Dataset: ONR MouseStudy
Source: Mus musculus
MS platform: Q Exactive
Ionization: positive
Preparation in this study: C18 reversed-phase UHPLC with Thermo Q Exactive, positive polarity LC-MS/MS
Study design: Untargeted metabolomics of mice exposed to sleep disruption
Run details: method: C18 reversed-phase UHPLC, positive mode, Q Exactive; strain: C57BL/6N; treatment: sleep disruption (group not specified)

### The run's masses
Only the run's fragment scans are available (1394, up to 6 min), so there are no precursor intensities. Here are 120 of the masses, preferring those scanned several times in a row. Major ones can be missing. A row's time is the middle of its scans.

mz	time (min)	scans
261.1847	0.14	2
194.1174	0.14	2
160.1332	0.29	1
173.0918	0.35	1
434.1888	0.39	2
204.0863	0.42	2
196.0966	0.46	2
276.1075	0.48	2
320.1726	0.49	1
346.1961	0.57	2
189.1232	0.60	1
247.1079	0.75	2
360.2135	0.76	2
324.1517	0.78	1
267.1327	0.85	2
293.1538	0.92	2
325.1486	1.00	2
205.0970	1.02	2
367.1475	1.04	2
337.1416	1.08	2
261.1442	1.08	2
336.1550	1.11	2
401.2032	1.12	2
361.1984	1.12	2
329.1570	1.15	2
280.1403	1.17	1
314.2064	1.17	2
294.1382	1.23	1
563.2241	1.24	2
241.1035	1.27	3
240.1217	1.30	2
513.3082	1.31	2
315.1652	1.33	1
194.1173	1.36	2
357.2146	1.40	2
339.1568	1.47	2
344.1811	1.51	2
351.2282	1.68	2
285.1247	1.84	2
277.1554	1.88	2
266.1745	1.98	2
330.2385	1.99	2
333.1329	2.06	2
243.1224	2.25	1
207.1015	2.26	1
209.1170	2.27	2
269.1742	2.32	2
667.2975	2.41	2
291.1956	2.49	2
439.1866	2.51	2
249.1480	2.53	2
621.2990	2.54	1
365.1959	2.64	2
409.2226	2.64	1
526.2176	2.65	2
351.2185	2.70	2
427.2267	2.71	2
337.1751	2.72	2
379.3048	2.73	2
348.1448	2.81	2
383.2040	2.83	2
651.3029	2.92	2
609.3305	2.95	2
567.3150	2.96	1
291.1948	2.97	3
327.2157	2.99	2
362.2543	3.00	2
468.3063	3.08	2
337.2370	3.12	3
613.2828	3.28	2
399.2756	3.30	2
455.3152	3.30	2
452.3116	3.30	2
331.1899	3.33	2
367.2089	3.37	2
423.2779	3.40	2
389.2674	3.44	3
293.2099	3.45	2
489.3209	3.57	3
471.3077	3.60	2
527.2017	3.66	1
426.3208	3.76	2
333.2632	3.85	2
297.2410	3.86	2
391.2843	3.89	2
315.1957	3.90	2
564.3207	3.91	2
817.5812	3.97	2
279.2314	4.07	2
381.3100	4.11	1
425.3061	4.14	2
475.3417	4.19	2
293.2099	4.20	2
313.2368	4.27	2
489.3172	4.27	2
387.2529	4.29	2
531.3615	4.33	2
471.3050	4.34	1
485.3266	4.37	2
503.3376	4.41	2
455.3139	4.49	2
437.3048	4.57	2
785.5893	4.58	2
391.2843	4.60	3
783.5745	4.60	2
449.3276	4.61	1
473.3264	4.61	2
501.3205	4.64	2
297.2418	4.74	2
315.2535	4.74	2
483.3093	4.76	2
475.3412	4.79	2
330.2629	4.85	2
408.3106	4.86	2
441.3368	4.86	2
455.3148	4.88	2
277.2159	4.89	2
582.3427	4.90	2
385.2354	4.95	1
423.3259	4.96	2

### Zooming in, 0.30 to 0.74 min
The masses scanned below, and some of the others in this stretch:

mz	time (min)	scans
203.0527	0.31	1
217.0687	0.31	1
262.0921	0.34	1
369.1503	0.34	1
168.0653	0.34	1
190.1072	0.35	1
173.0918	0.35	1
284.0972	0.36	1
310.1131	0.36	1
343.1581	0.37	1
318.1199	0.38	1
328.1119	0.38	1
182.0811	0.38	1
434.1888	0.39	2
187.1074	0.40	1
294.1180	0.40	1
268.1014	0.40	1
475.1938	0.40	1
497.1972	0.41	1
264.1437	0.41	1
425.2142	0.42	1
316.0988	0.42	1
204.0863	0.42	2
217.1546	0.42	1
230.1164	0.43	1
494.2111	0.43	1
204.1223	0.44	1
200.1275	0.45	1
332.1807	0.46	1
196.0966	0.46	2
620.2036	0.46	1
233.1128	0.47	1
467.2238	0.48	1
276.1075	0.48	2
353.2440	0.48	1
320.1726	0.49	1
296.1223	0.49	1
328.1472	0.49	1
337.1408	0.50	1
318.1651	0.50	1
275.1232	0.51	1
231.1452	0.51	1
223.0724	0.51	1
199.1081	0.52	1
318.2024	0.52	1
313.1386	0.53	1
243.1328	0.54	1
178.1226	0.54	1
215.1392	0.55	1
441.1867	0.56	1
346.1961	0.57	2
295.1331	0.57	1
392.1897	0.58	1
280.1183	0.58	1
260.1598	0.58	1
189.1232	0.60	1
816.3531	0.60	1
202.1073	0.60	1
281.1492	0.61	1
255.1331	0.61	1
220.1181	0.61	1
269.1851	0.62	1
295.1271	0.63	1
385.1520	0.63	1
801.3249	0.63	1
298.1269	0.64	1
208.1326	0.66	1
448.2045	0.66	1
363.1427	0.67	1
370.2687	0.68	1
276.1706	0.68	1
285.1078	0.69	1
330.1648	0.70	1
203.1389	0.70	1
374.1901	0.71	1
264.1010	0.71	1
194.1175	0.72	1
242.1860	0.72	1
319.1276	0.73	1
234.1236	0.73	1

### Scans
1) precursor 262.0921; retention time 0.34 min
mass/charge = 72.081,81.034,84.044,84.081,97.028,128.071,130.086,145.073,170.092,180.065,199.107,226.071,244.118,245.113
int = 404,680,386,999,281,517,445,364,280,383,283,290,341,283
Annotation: Tentative composition C10H16NO7+. Confidence 0.88. Class: Carboxylic acids and derivatives.
Peak formulas, by exact mass: 72.081 C4H10N+; 81.034 C5H5O+; 84.044 C4H6NO+; 84.081 C5H10N+; 97.028 C5H5O2+; 128.071 C6H10NO2+; 130.086 C6H12NO2+; 180.065 C9H10NO3+; 226.071 C10H12NO5+ loss of 2 H2O

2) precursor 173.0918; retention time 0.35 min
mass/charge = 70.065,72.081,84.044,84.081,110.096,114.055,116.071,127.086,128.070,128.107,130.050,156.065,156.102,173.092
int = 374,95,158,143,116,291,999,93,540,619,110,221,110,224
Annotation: Ion formula C7H13N2O3+; adduct and structure open. Confidence 1.00. Class: Carboxylic acids and derivatives.
Peak formulas, by exact mass: 70.065 C4H8N+; 72.081 C4H10N+; 84.044 C4H6NO+ loss of C3H7NO2; 84.081 C5H10N+ loss of C2H3NO3; 114.055 C5H8NO2+ loss of C2H5NO; 116.071 C5H10NO2+ loss of C2H3NO; 127.086 C6H11N2O+ loss of CH2O2; 128.070 C6H10NO2+ loss of CH3NO; 130.050 C5H8NO3+ loss of C2H5N; 156.065 C7H10NO3+ loss of NH3; 173.092 C7H13N2O3+ precursor

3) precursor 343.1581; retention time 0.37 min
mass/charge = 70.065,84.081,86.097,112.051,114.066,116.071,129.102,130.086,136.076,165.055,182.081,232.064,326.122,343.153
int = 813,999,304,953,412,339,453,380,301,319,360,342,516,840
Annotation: By mass alone: 130.086 C6H12NO2+, 116.071 C5H10NO2+, 112.051 C4H6N3O+, 86.097 C5H12N+, 84.081 C5H10N+, 70.065 C4H8N+. Commonly read as 86.097 (leucine or isoleucine immonium), 84.081 (lysine or pipecolate immonium), 70.065 (proline immonium), though other structures fit. No confident formula. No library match.

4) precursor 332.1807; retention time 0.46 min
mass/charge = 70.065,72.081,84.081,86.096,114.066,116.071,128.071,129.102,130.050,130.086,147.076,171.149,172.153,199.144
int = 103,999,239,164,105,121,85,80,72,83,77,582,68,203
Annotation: Likely formula C14H25N3O6 ([M+H]+, ion C14H26N3O6+). Confidence 0.98.
Chance of each structure for C14H25N3O6 [M+H]+: Val-Val-Asp, CC(C)C(N)C(=O)NC(C(=O)NC(CC(=O)O)C(=O)O)C(C)C 0.16; none of these 0.84
Peak formulas, by exact mass: 70.065 C4H8N+; 72.081 C4H10N+; 84.081 C5H10N+; 86.096 C5H12N+; 114.066 C4H8N3O+; 116.071 C5H10NO2+; 128.071 C6H10NO2+; 129.102 C6H13N2O+; 130.050 C5H8NO3+; 130.086 C6H12NO2+; 147.076 C5H11N2O3+; 171.149 C9H19N2O+; 199.144 C10H19N2O2+

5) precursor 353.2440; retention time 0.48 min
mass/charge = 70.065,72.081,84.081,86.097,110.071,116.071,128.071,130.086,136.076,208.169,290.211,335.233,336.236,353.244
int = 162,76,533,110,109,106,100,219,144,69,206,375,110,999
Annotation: Likely formula C19H32N2O4 ([M+H]+, ion C19H33N2O4+). Confidence 0.81.
Peak formulas, by exact mass: 70.065 C4H8N+; 72.081 C4H10N+; 84.081 C5H10N+; 86.097 C5H12N+; 116.071 C5H10NO2+; 128.071 C6H10NO2+; 130.086 C6H12NO2+; 136.076 C8H10NO+; 208.169 C13H22NO+; 290.211 C18H28NO2+ loss of CH5NO2; 335.233 C19H31N2O3+ loss of H2O; 353.244 C19H33N2O4+ precursor

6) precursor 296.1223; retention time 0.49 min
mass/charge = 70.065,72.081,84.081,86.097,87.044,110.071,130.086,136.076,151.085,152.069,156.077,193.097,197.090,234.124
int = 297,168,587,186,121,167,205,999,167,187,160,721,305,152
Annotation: By mass alone: 136.076 C8H10NO+, 130.086 C6H12NO2+, 87.044 C4H7O2+, 86.097 C5H12N+, 84.081 C5H10N+, 72.081 C4H10N+, 70.065 C4H8N+. Commonly read as 136.076 (tyrosine immonium), 86.097 (leucine or isoleucine immonium), 84.081 (lysine or pipecolate immonium), though other structures fit. No confident formula. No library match.

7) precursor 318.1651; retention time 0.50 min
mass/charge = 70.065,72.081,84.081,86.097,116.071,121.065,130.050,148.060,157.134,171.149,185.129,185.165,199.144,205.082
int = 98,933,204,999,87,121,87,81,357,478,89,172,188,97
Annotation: Likely formula C13H23N3O6 ([M+H]+, ion C13H24N3O6+). Confidence 0.96.
Chance of each structure for C13H23N3O6 [M+H]+: Ala-Val-Glu, CC(N)C(=O)NC(C(=O)NC(CCC(=O)O)C(=O)O)C(C)C 0.09; Val-Ala-Glu, CC(NC(=O)C(N)C(C)C)C(=O)NC(CCC(=O)O)C(=O)O 0.07; Gly-Ile-Glu, CCC(C)C(NC(=O)CN)C(=O)NC(CCC(=O)O)C(=O)O 0.03; none of these 0.81
Peak formulas, by exact mass: 70.065 C4H8N+; 72.081 C4H10N+; 84.081 C5H10N+; 86.097 C5H12N+; 116.071 C5H10NO2+; 121.065 C8H9O+; 130.050 C5H8NO3+; 148.060 C5H10NO4+; 157.134 C8H17N2O+; 171.149 C9H19N2O+; 185.129 C9H17N2O2+; 185.165 C10H21N2O+; 199.144 C10H19N2O2+; 205.082 C7H13N2O5+

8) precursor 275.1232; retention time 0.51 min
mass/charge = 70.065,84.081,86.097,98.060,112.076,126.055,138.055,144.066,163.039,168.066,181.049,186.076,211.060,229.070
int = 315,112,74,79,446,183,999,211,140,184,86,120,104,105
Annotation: Likely formula C11H18N2O6 ([M+H]+, ion C11H19N2O6+). Confidence 0.93. Class: Carboxylic acids and derivatives.
Chance of each structure for C11H18N2O6 [M+H]+: CC(=O)NCCCC(NC(=O)CCC(=O)O)C(=O)O (in silico) 0.11; CC(=O)NC(CCCNC(=O)CCC(=O)O)C(=O)O (in silico) 0.06; none of these 0.83
Peak formulas, by exact mass: 70.065 C4H8N+; 84.081 C5H10N+; 86.097 C5H12N+; 98.060 C5H8NO+; 112.076 C6H10NO+; 126.055 C6H8NO2+; 138.055 C7H8NO2+; 144.066 C6H10NO3+; 163.039 C9H7O3+; 168.066 C8H10NO3+; 181.049 C9H9O4+; 186.076 C8H12NO4+ loss of C3H7NO2; 211.060 C10H11O5+; 229.070 C10H13O6+ loss of CH6N2

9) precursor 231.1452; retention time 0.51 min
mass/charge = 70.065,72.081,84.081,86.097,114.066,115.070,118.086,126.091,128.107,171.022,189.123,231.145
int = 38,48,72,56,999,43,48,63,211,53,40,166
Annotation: Likely formula C9H18N4O3 ([M+H]+, ion C9H19N4O3+). Confidence 0.94. Class: Carboxylic acids and derivatives.
Chance of each structure for C9H18N4O3 [M+H]+: CC(C)C(NC(=O)CN(C)C(=N)N)C(=O)O 0.19; CC(NC(=N)N)C(=O)NC(C(=O)O)C(C)C (in silico) 0.05; none of these 0.76
Peak formulas, by exact mass: 72.081 C4H10N+; 84.081 C5H10N+; 86.097 C5H12N+; 114.066 C4H8N3O+; 118.086 C5H12NO2+; 126.091 C7H12NO+; 128.107 C7H14NO+; 189.123 C8H17N2O3+ loss of CH2N2; 231.145 C9H19N4O3+ precursor

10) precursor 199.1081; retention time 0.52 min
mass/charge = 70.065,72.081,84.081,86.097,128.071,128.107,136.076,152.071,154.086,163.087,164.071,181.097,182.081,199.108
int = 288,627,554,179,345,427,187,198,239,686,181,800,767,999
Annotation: Ion formula C9H15N2O3+; adduct and structure open. Confidence 0.98.
Peak formulas, by exact mass: 70.065 C4H8N+; 72.081 C4H10N+; 84.081 C5H10N+; 86.097 C5H12N+; 128.071 C6H10NO2+ loss of C3H5NO; 128.107 C7H14NO+ loss of C2HNO2; 136.076 C8H10NO+ loss of CH5NO2; 152.071 C8H10NO2+ loss of CH5NO; 154.086 C8H12NO2+ loss of CH3NO; 163.087 C9H11N2O+ loss of 2 H2O; 164.071 C9H10NO2+ loss of H2O + NH3; 181.097 C9H13N2O2+ loss of H2O; 182.081 C9H12NO3+ loss of NH3; 199.108 C9H15N2O3+ precursor

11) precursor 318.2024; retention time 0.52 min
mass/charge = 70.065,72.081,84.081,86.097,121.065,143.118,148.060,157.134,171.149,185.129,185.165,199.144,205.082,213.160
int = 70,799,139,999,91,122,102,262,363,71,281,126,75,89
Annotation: Likely formula C14H27N3O5 ([M+H]+, ion C14H28N3O5+). Confidence 0.96.
Peak formulas, by exact mass: 70.065 C4H8N+; 72.081 C4H10N+; 84.081 C5H10N+; 86.097 C5H12N+; 121.065 C8H9O+; 143.118 C7H15N2O+; 148.060 C5H10NO4+; 157.134 C8H17N2O+; 171.149 C9H19N2O+; 185.129 C9H17N2O2+; 185.165 C10H21N2O+; 199.144 C10H19N2O2+; 205.082 C7H13N2O5+; 213.160 C11H21N2O2+

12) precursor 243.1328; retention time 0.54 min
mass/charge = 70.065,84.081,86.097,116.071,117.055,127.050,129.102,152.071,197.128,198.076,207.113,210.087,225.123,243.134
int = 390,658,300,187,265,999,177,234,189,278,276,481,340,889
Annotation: Ion formula C11H19N2O4+; adduct and structure open. Confidence 0.99.
Peak formulas, by exact mass: 70.065 C4H8N+; 84.081 C5H10N+; 86.097 C5H12N+; 116.071 C5H10NO2+; 117.055 C5H9O3+; 127.050 C5H7N2O2+; 129.102 C6H13N2O+; 152.071 C8H10NO2+ loss of C3H9NO2; 197.128 C10H17N2O2+ loss of CH2O2; 198.076 C9H12NO4+ loss of C2H7N; 207.113 C11H15N2O2+ loss of 2 H2O; 225.123 C11H17N2O3+ loss of H2O; 243.134 C11H19N2O4+ precursor

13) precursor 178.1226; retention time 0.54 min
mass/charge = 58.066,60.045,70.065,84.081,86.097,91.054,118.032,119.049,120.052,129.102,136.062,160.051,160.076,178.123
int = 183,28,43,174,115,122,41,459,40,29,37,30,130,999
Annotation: Ion formula C11H16NO+; adduct and structure open. Confidence 1.00.
Chance of each structure for C11H16NO [M]+: (2-formylphenyl)methyl-trimethylazanium, C[N+](C)(C)Cc1ccccc1C=O 0.38; (3-formylphenyl)methyl-trimethylazanium, C[N+](C)(C)Cc1cccc(C=O)c1 0.18; trimethyl(phenacyl)azanium, C[N+](C)(C)CC(=O)c1ccccc1 0.08; (4-formylphenyl)methyl-trimethylazanium, C[N+](C)(C)Cc1ccc(C=O)cc1 0.05; none of these 0.31
Peak formulas, by exact mass: 58.066 C3H8N+; 60.045 C2H6NO+; 70.065 C4H8N+; 84.081 C5H10N+ loss of C6H6O; 86.097 C5H12N+ loss of C6H4O; 91.054 C7H7+ loss of C4H9NO; 119.049 C8H7O+ loss of C3H9N; 178.123 C11H16NO+ precursor

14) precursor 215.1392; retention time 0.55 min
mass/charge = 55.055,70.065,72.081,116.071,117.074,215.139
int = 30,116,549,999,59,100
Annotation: [M+H]+, C10H18N2O3, CC(C)C(N)C(=O)N1CCCC1C(=O)O, Valylproline [level 2].
Peak formulas, by exact mass: 55.055 C4H7+; 70.065 C4H8N+ pyrrolinium (proline/pyrrolidine immonium); 72.081 C4H10N+ valine immonium; 116.071 C5H10NO2+ (*N1CCCC1C(=O)O); 215.139 C10H19N2O3+ precursor

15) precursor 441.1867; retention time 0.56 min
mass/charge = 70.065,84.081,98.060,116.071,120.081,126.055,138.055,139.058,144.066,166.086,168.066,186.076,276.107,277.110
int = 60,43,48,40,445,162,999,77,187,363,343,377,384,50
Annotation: Likely formula C20H28N2O9 ([M+H]+, ion C20H29N2O9+). Confidence 0.99.
Peak formulas, by exact mass: 70.065 C4H8N+; 84.081 C5H10N+; 98.060 C5H8NO+; 120.081 C8H10N+; 126.055 C6H8NO2+; 138.055 C7H8NO2+; 144.066 C6H10NO3+; 166.086 C9H12NO2+; 168.066 C8H10NO3+; 186.076 C8H12NO4+; 276.107 C11H18NO7+

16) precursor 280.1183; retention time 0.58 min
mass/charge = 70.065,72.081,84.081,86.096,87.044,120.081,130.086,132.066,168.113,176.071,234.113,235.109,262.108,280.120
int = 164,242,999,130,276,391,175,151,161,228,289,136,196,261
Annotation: Tentative composition C14H18NO5+. Confidence 0.72.
Peak formulas, by exact mass: 70.065 C4H8N+; 72.081 C4H10N+; 84.081 C5H10N+; 86.096 C5H12N+; 87.044 C4H7O2+; 120.081 C8H10N+; 130.086 C6H12NO2+; 132.066 C5H10NO3+; 176.071 C10H10NO2+; 234.113 C13H16NO3+ loss of CH2O2; 262.108 C14H16NO4+ loss of H2O; 280.120 C14H18NO5+ precursor

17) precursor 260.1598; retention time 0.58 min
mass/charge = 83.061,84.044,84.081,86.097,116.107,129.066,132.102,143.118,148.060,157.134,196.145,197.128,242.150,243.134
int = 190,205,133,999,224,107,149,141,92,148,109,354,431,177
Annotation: Likely formula C11H21N3O4 ([M+H]+, ion C11H22N3O4+). Confidence 0.95. Class: Carboxylic acids and derivatives.
Chance of each structure for C11H21N3O4 [M+H]+: Gln-Ile, CCC(C)C(NC(=O)C(N)CCC(N)=O)C(=O)O 0.10; Gln-Leu, CC(C)CC(NC(=O)C(N)CCC(N)=O)C(=O)O 0.06; none of these 0.84
Peak formulas, by exact mass: 83.061 C4H7N2+; 84.044 C4H6NO+; 84.081 C5H10N+; 86.097 C5H12N+; 116.107 C6H14NO+; 129.066 C5H9N2O2+; 132.102 C6H14NO2+; 143.118 C7H15N2O+; 148.060 C5H10NO4+; 157.134 C8H17N2O+; 196.145 C10H18N3O+ loss of CH2O2 + H2O; 197.128 C10H17N2O2+ loss of CH5NO2; 242.150 C11H20N3O3+ loss of H2O; 243.134 C11H19N2O4+ loss of NH3

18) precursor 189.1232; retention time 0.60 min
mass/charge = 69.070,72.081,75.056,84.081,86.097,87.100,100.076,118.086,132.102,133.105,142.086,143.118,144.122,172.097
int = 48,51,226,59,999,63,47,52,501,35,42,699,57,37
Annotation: Likely formula C8H16N2O3 ([M+H]+, ion C8H17N2O3+). Confidence 0.94. Class: Carboxylic acids and derivatives.
Chance of each structure for C8H16N2O3 [M+H]+: Gly-Ile, CCC(C)C(NC(=O)CN)C(=O)O 0.15; Gly-Leu, CC(C)CC(NC(=O)CN)C(=O)O 0.12; none of these 0.73
Peak formulas, by exact mass: 69.070 C5H9+; 72.081 C4H10N+; 75.056 C2H7N2O+; 84.081 C5H10N+; 86.097 C5H12N+; 100.076 C5H10NO+ loss of C3H7NO2; 118.086 C5H12NO2+ loss of C3H5NO; 132.102 C6H14NO2+ loss of C2H3NO; 142.086 C7H12NO2+ loss of CH5NO; 143.118 C7H15N2O+ loss of CH2O2

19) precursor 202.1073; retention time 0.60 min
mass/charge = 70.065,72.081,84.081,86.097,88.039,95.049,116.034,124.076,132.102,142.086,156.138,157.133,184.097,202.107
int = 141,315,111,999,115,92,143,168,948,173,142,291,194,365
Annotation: Ion formula C9H16NO4+; adduct and structure open. Confidence 0.99.
Peak formulas, by exact mass: 70.065 C4H8N+; 72.081 C4H10N+; 84.081 C5H10N+; 86.097 C5H12N+; 88.039 C3H6NO2+; 95.049 C6H7O+; 116.034 C4H6NO3+ loss of C5H10O; 124.076 C7H10NO+ loss of C2H6O3; 132.102 C6H14NO2+ loss of C3H2O2; 142.086 C7H12NO2+ loss of C2H4O2; 184.097 C9H14NO3+ loss of H2O; 202.107 C9H16NO4+ precursor

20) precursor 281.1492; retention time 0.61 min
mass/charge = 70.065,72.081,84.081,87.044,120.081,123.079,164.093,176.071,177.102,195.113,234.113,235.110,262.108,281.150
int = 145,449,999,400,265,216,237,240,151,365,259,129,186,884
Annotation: Likely formula C14H20N2O4 ([M+H]+, ion C14H21N2O4+). Confidence 0.91.
Peak formulas, by exact mass: 70.065 C4H8N+; 72.081 C4H10N+; 84.081 C5H10N+; 87.044 C4H7O2+; 120.081 C8H10N+; 176.071 C10H10NO2+; 177.102 C10H13N2O+; 195.113 C10H15N2O2+ loss of C4H6O2; 234.113 C13H16NO3+ loss of CH5NO; 281.150 C14H21N2O4+ precursor

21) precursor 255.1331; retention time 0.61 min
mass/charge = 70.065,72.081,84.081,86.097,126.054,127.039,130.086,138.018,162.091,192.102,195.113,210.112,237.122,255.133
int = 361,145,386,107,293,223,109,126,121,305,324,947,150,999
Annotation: Ion formula C12H19N2O4+; adduct and structure open. Another ion of the same compound would help confirm this. Confidence 0.96.
Peak formulas, by exact mass: 70.065 C4H8N+; 72.081 C4H10N+; 84.081 C5H10N+; 86.097 C5H12N+; 126.054 C6H8NO2+; 127.039 C6H7O3+; 130.086 C6H12NO2+; 138.018 C6H4NO3+; 162.091 C10H12NO+ loss of C2H7NO3; 192.102 C11H14NO2+ loss of CH5NO2; 195.113 C10H15N2O2+ loss of C2H4O2; 210.112 C11H16NO3+ loss of CH3NO; 237.122 C12H17N2O3+ loss of H2O; 255.133 C12H19N2O4+ precursor

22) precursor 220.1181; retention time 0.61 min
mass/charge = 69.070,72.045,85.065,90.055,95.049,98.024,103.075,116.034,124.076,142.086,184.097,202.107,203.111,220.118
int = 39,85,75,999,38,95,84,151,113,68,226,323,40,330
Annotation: [M+H]+ of pantothenic acid (C9H17NO5); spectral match. CC(C)(CO)C(O)C(=O)NCCC(=O)O Isomers are not excluded. (Organic oxygen compounds > Organooxygen compounds).
Peak formulas, by exact mass: 69.070 C5H9+; 72.045 C3H6NO+; 85.065 C5H9O+; 90.055 C3H8NO2+; 95.049 C6H7O+; 98.024 C4H4NO2+; 103.075 C5H11O2+ (*C(O)C(C)(C)CO); 116.034 C4H6NO3+ (*C(=O)NCCC(=O)O); 124.076 C7H10NO+; 142.086 C7H12NO2+ loss of C2H6O3; 184.097 C9H14NO3+ loss of 2 H2O; 202.107 C9H16NO4+ loss of H2O; 220.118 C9H18NO5+ precursor

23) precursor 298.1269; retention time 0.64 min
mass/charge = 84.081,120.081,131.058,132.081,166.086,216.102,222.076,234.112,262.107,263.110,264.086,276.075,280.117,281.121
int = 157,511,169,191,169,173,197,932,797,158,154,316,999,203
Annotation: Likely formula C14H19NO6 ([M+H]+, ion C14H20NO6+). Confidence 0.93. Class: Carboxylic acids and derivatives.
Chance of each structure for C14H19NO6 [M+H]+: O=C(O)C(Cc1ccccc1)NCC1(O)OCC(O)C1O 0.24; O=C(O)C(Cc1ccccc1)NCC(=O)C(O)C(O)CO 0.19; none of these 0.57
Peak formulas, by exact mass: 84.081 C5H10N+; 120.081 C8H10N+; 132.081 C9H10N+; 166.086 C9H12NO2+; 216.102 C13H14NO2+; 222.076 C11H12NO4+ loss of C3H8O2; 234.112 C13H16NO3+ loss of CH2O2 + H2O; 262.107 C14H16NO4+ loss of 2 H2O; 264.086 C13H14NO5+; 280.117 C14H18NO5+ loss of H2O

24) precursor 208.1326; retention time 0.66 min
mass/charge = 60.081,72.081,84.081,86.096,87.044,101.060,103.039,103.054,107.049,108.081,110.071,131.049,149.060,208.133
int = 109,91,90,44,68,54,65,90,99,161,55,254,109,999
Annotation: Ion formula C12H18NO2+; adduct and structure open. Confidence 1.00.
Peak formulas, by exact mass: 60.081 C3H10N+; 72.081 C4H10N+; 84.081 C5H10N+; 86.096 C5H12N+; 87.044 C4H7O2+; 101.060 C5H9O2+; 103.054 C8H7+; 107.049 C7H7O+; 108.081 C7H10N+; 131.049 C9H7O+; 149.060 C9H9O2+ loss of C3H9N; 208.133 C12H18NO2+ precursor

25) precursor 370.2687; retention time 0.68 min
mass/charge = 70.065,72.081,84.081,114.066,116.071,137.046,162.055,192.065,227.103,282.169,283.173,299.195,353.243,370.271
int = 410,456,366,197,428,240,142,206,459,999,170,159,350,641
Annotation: Likely formula C19H35N3O4 ([M+H]+, ion C19H36N3O4+). Confidence 0.81.
Peak formulas, by exact mass: 70.065 C4H8N+; 72.081 C4H10N+; 84.081 C5H10N+; 114.066 C4H8N3O+; 116.071 C5H10NO2+; 162.055 C9H8NO2+; 192.065 C10H10NO3+; 227.103 C10H15N2O4+; 282.169 C15H24NO4+ loss of C4H12N2; 299.195 C15H27N2O4+ loss of C4H9N; 353.243 C19H33N2O4+ loss of NH3; 370.271 C19H36N3O4+ precursor

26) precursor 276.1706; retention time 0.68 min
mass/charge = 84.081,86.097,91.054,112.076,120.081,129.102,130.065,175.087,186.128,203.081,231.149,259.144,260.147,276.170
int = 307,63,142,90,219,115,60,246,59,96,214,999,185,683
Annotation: Ion formula C15H22N3O2+; adduct and structure open. Confidence 1.00. Class: Carboxylic acids and derivatives.
Chance of each structure for C15H21N3O2 [M+H]+: 3-(4-aminobutyl)-6-benzylpiperazine-2,5-dione, NCCCCC1NC(=O)C(Cc2ccccc2)NC1=O 0.41; none of these 0.59
Peak formulas, by exact mass: 84.081 C5H10N+; 86.097 C5H12N+; 91.054 C7H7+; 112.076 C6H10NO+; 120.081 C8H10N+; 129.102 C6H13N2O+; 130.065 C9H8N+; 175.087 C10H11N2O+; 186.128 C13H16N+ loss of C2H6N2O2; 203.081 C11H11N2O2+ loss of C4H11N; 231.149 C14H19N2O+ loss of CH3NO; 259.144 C15H19N2O2+ loss of NH3; 276.170 C15H22N3O2+ precursor

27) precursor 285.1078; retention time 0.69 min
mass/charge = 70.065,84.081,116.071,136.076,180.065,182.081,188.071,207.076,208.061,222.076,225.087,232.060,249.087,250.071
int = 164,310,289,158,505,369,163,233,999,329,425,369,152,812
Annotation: Ion formula C12H17N2O6+; adduct and structure open. Confidence 0.99.
Peak formulas, by exact mass: 70.065 C4H8N+; 84.081 C5H10N+; 116.071 C5H10NO2+; 136.076 C8H10NO+; 180.065 C9H10NO3+; 182.081 C9H12NO3+; 188.071 C11H10NO2+; 207.076 C10H11N2O3+ loss of C2H6O3; 208.061 C10H10NO4+ loss of C2H7NO2; 222.076 C11H12NO4+ loss of CH5NO2; 225.087 C10H13N2O4+ loss of C2H4O2; 232.060 C12H10NO4+ loss of 2 H2O + NH3; 249.087 C12H13N2O4+ loss of 2 H2O; 250.071 C12H12NO5+ loss of H2O + NH3

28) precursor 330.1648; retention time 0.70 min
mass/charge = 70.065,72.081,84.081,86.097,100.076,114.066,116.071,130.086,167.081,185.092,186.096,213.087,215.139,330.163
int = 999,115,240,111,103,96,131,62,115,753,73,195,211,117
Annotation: Likely formula C14H23N3O6 ([M+H]+, ion C14H24N3O6+). Confidence 0.98.
Peak formulas, by exact mass: 70.065 C4H8N+; 72.081 C4H10N+; 84.081 C5H10N+; 86.097 C5H12N+; 100.076 C5H10NO+; 114.066 C4H8N3O+; 116.071 C5H10NO2+; 130.086 C6H12NO2+; 167.081 C8H11N2O2+; 185.092 C8H13N2O3+; 213.087 C9H13N2O4+; 215.139 C10H19N2O3+; 330.163 C14H24N3O6+ precursor

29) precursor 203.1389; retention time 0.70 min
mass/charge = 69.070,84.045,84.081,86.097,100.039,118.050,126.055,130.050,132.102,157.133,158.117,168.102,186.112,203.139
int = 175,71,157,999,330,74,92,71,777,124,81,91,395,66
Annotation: Likely formula C9H18N2O3 ([M+H]+, ion C9H19N2O3+). Confidence 0.74. Class: Carboxylic acids and derivatives.
Chance of each structure for C9H18N2O3 [M+H]+: 2-(3-aminopropanoylamino)-3-methylpentanoic acid, CCC(C)C(NC(=O)CCN)C(=O)O 0.10; none of these 0.90
Peak formulas, by exact mass: 69.070 C5H9+; 84.045 C4H6NO+; 84.081 C5H10N+; 86.097 C5H12N+; 100.039 C4H6NO2+; 118.050 C4H8NO3+ loss of C5H11N; 126.055 C6H8NO2+; 130.050 C5H8NO3+ loss of C4H11N; 132.102 C6H14NO2+ loss of C3H5NO; 157.133 C8H17N2O+ loss of CH2O2; 158.117 C8H16NO2+ loss of CH3NO; 168.102 C9H14NO2+ loss of H2O + NH3; 186.112 C9H16NO3+ loss of NH3; 203.139 C9H19N2O3+ precursor

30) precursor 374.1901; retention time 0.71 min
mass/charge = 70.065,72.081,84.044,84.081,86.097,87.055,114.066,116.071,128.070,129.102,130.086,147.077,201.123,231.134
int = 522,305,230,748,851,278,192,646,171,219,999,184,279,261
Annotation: By mass alone: 147.077 C5H11N2O3+, 116.071 C5H10NO2+, 87.055 C3H7N2O+, 86.097 C5H12N+, 84.081 C5H10N+, 84.044 C4H6NO+, 72.081 C4H10N+, 70.065 C4H8N+. Commonly read as 86.097 (leucine or isoleucine immonium), 84.081 (lysine or pipecolate immonium), 84.044 (glutamate or glutamine fragment), though other structures fit. No confident formula. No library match.

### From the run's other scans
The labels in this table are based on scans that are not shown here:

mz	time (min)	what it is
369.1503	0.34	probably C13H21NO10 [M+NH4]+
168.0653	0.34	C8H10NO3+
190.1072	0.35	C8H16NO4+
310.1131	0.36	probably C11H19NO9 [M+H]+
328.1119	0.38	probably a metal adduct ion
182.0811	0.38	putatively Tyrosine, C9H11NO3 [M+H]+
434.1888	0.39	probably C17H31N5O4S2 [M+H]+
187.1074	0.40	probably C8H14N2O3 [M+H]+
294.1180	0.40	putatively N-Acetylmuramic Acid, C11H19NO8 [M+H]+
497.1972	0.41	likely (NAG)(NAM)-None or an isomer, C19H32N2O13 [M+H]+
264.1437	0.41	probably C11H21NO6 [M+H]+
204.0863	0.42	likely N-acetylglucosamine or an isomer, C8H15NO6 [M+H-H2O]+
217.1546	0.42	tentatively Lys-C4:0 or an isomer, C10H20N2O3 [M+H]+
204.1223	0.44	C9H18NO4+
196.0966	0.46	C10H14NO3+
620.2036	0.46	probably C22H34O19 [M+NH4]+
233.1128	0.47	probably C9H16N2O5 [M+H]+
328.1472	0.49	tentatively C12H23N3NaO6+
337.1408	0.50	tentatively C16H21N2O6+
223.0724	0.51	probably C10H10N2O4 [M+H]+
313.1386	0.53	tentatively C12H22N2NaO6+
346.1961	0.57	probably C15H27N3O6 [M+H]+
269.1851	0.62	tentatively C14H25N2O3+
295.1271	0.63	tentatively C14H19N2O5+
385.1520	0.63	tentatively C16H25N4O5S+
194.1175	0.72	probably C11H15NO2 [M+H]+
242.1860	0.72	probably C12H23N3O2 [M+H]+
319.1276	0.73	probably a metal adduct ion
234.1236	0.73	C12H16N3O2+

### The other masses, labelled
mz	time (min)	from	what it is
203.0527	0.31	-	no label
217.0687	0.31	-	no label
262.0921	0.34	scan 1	tentatively C10H16NO7+
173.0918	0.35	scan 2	C7H13N2O3+
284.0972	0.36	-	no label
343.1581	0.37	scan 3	no label
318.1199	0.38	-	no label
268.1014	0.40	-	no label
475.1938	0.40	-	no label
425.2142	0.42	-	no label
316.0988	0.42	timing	probably [M+Na]+ of the molecule that gives 294.1180 (putatively N-Acetylmuramic Acid)
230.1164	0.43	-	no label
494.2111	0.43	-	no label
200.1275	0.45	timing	probably [M+H-NH3]+ of the molecule that gives 217.1546 (tentatively Lys-C4:0 or an isomer)
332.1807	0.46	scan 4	probably C14H25N3O6 [M+H]+
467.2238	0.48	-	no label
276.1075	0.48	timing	probably [M+H-H2O]+ of the molecule that gives 294.1180 (putatively N-Acetylmuramic Acid)
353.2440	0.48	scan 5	probably C19H32N2O4 [M+H]+
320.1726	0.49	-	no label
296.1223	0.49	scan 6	no label
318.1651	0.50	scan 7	probably C13H23N3O6 [M+H]+
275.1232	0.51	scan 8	probably C11H18N2O6 [M+H]+
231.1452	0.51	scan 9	probably C9H18N4O3 [M+H]+
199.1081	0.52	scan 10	C9H15N2O3+
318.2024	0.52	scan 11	probably C14H27N3O5 [M+H]+
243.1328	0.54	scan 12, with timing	probably [M+H-NH3]+ of the molecule that gives 260.1598 (C11H21N3O4)
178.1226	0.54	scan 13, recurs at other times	C11H16NO+ (perhaps background, or a peak's tail)
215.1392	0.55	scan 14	putatively Valylproline, C10H18N2O3 [M+H]+
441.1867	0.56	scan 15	probably C20H28N2O9 [M+H]+
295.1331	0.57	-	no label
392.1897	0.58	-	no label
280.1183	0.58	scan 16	tentatively C14H18NO5+
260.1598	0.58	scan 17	probably C11H21N3O4 [M+H]+
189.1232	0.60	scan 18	probably C8H16N2O3 [M+H]+
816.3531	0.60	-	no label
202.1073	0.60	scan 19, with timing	probably [M+H-H2O]+ of the molecule that gives 220.1181 (putatively pantothenic acid)
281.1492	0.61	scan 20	probably C14H20N2O4 [M+H]+
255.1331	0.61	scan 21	probably C12H19N2O4+
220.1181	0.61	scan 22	putatively pantothenic acid, C9H17NO5 [M+H]+
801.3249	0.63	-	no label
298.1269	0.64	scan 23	probably C14H19NO6 [M+H]+
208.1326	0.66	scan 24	C12H18NO2+
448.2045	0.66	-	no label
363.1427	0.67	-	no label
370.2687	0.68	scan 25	probably C19H35N3O4 [M+H]+
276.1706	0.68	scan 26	C15H22N3O2+
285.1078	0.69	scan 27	C12H17N2O6+
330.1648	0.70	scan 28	probably C14H23N3O6 [M+H]+
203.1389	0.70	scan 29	probably C9H18N2O3 [M+H]+
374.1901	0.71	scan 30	no label
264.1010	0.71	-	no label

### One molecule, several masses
- At 0.40 min, 3 masses probably come from one molecule, putatively N-Acetylmuramic Acid (C11H19NO8): 294.1180 [M+H]+, 316.0988 [M+Na]+ and 276.1075 [M+H-H2O]+.
- At 0.42 min, 2 masses probably come from one molecule, tentatively Lys-C4:0 or an isomer (C10H20N2O3): 217.1546 [M+H]+ and 200.1275 [M+H-NH3]+.
- At 0.58 min, 2 masses probably come from one molecule, C11H21N3O4: 260.1598 [M+H]+ and 243.1328 [M+H-NH3]+.
- At 0.61 min, 2 masses probably come from one molecule, putatively pantothenic acid (C9H17NO5): 220.1181 [M+H]+ and 202.1073 [M+H-H2O]+.